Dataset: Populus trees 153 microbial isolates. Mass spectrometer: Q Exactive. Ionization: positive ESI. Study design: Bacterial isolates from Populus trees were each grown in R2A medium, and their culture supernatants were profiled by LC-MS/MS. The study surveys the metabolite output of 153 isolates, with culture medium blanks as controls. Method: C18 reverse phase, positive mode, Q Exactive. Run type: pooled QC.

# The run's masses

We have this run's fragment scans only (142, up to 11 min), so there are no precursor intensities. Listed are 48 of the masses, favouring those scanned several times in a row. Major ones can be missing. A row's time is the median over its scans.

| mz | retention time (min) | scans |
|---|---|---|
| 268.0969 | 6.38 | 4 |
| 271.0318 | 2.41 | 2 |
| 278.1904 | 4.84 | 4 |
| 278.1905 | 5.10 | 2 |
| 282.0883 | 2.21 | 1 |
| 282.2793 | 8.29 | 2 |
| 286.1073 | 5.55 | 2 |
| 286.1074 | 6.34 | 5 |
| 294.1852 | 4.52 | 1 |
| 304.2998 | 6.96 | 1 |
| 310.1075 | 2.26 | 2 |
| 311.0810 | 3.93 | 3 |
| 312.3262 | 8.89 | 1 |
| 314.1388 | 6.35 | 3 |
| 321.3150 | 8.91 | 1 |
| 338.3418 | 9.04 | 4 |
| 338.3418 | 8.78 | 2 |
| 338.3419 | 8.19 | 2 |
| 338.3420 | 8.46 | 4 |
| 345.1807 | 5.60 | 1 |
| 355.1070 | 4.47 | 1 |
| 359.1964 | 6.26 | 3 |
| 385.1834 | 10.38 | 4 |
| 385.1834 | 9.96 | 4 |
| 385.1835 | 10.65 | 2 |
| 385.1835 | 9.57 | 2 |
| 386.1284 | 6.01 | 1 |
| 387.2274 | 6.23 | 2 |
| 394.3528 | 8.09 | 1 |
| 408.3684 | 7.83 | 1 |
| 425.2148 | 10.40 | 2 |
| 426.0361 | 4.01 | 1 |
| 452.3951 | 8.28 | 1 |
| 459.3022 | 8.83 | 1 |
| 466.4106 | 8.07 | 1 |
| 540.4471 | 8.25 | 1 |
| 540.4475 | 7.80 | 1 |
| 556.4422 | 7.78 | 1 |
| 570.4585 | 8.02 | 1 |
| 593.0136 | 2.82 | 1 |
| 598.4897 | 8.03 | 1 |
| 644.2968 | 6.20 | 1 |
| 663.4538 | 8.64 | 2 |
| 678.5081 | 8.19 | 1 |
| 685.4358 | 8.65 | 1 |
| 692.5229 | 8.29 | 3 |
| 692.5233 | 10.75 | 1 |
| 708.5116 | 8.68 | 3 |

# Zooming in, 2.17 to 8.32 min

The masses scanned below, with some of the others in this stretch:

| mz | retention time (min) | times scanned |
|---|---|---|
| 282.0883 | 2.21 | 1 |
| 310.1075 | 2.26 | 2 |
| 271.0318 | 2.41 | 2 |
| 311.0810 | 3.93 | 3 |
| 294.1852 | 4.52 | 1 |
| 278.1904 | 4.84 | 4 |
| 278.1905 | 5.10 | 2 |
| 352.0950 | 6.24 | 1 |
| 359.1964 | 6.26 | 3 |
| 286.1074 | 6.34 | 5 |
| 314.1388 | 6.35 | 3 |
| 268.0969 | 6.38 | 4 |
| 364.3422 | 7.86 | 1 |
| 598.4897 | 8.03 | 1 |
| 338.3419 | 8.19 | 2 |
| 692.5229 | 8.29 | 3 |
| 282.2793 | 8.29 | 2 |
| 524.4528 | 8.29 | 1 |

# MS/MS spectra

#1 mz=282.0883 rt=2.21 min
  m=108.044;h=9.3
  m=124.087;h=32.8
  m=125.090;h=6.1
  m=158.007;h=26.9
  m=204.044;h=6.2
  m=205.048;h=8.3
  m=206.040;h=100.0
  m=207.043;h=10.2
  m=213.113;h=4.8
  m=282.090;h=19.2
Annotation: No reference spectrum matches. Formula: undetermined. Low-mass fragments fit 124.087 C6H10N3+, 108.044 C6H6NO+.

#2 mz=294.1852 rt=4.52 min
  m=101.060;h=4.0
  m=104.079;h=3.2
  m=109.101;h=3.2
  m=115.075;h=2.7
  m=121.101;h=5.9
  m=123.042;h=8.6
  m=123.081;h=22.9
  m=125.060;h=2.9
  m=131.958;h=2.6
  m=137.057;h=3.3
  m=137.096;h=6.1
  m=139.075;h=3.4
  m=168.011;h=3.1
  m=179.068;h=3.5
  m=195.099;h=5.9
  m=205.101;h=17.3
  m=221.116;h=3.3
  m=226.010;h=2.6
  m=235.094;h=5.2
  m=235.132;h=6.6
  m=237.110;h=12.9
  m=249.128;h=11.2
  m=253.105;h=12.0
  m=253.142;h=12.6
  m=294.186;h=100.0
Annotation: Ion formula probably C20H24NO+.

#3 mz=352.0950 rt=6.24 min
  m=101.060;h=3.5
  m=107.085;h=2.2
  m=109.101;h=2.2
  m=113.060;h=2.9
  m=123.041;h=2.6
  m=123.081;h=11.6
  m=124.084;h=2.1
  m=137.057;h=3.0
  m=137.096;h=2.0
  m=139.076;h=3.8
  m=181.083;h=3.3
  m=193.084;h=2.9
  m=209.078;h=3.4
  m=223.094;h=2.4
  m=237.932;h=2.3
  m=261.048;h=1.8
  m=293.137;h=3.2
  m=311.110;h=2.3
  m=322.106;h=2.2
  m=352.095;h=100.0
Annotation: Composition C18H19KNO4+; not identified further. This ion alone may not settle the call.

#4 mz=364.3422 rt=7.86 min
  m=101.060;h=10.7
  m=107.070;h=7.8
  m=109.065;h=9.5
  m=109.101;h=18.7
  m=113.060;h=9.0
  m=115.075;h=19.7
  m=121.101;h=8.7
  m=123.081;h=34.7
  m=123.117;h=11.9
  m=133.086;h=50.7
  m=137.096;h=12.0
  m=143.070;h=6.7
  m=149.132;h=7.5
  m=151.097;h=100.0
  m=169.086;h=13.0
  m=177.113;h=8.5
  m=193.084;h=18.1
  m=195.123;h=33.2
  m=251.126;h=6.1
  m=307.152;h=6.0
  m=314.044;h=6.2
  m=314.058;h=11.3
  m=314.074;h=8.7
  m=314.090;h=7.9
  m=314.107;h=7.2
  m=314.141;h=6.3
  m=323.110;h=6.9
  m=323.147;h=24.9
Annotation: Ion formula probably C20H46NO4+.
Fragment ions:
- 151.097 C6H15O4+
- 149.132 C11H17+
- 137.096 C9H13O+
- 123.117 C9H15+
- 121.101 C9H13+
- 115.075 C6H11O2+
- 113.060 C6H9O2+
- 109.101 C8H13+
- 109.065 C7H9O+
- 107.070 C4H11O3+
- 101.060 C5H9O2+

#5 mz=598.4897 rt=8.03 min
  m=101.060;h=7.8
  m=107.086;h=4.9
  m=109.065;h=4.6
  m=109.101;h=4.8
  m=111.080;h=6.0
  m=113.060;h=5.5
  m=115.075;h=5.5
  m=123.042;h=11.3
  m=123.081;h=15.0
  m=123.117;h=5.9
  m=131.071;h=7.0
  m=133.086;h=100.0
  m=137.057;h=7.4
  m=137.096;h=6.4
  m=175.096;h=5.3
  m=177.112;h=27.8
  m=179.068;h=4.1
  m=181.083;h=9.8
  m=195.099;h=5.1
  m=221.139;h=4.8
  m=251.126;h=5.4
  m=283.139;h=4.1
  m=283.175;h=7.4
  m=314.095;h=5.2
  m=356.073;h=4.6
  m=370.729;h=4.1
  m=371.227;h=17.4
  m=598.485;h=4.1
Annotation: Ion formula probably C31H68NO9+.
Possible structures for C31H64O9 [M+NH4]+ (probability):
- CCCCCCCCCCCCCCCOCCOCCOCCOCCOCCOCCOCCOCCO, p=0.35
- something else, p=0.65
Fragment ions:
- 598.485 C31H68NO9+ (precursor)
- 371.227 C16H35O9+
- 283.175 C12H27O7+
- 283.139 C11H23O8+
- 175.096 C8H15O4+
- 137.096 C9H13O+
- 131.071 C6H11O3+
- 123.117 C9H15+
- 115.075 C6H11O2+
- 113.060 C6H9O2+
- 111.080 C7H11O+
- 109.101 C8H13+
- 109.065 C7H9O+
- 107.086 C8H11+
- 101.060 C5H9O2+

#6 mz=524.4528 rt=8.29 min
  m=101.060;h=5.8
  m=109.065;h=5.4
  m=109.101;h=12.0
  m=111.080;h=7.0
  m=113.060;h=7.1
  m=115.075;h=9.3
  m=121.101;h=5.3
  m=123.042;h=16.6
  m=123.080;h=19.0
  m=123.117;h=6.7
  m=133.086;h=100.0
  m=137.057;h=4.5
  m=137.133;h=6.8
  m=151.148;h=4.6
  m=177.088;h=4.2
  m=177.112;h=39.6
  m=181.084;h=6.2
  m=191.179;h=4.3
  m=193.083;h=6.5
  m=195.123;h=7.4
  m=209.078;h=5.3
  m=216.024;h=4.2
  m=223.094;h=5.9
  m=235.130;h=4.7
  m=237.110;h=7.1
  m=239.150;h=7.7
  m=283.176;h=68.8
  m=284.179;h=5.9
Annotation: Ion formula probably C28H62NO7+.
Possible structures for C28H58O7 [M+NH4]+ (probability):
- CCCCCCCCCCCCCCCCOCCOCCOCCOCCOCCOCCO, p=0.37
- CCCCCCCCCCCCCCC(C)OCCOCCOCCOCCOCCOCCO (in silico), p=0.03
- something else, p=0.60
Fragment ions:
- 283.176 C12H27O7+
- 239.150 C10H23O6+
- 195.123 C8H19O5+
- 191.179 C14H23+
- 151.148 C11H19+
- 137.133 C10H17+
- 123.117 C9H15+
- 121.101 C9H13+
- 115.075 C6H11O2+
- 113.060 C6H9O2+
- 111.080 C7H11O+
- 109.101 C8H13+
- 109.065 C7H9O+
- 101.060 C5H9O2+

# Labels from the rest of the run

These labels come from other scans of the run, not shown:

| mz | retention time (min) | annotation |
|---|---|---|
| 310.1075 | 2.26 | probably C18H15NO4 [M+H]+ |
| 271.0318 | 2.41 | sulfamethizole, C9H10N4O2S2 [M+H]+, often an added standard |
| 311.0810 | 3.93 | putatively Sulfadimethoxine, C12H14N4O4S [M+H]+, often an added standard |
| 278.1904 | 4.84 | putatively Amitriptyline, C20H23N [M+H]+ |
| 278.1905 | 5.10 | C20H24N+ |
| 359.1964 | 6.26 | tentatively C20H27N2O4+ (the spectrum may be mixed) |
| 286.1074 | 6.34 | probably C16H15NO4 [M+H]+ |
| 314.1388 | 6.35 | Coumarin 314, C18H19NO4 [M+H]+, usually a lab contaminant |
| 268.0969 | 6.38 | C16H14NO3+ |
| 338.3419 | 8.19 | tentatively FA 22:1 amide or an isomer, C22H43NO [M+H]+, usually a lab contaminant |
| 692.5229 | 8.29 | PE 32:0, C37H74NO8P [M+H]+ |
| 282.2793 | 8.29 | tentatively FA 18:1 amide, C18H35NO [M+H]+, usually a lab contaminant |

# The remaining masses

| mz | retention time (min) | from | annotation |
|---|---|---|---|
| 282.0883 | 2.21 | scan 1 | not assigned |
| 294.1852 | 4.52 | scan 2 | tentatively C20H24NO+ |
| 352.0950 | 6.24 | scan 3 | probably C18H19KNO4+ |
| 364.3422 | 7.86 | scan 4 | tentatively C20H46NO4+, in a PEG-type series, so probably a contaminant |
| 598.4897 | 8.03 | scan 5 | tentatively C31H68NO9+, in a PEG-type series, so probably a contaminant |
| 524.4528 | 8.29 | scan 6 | tentatively C28H62NO7+ |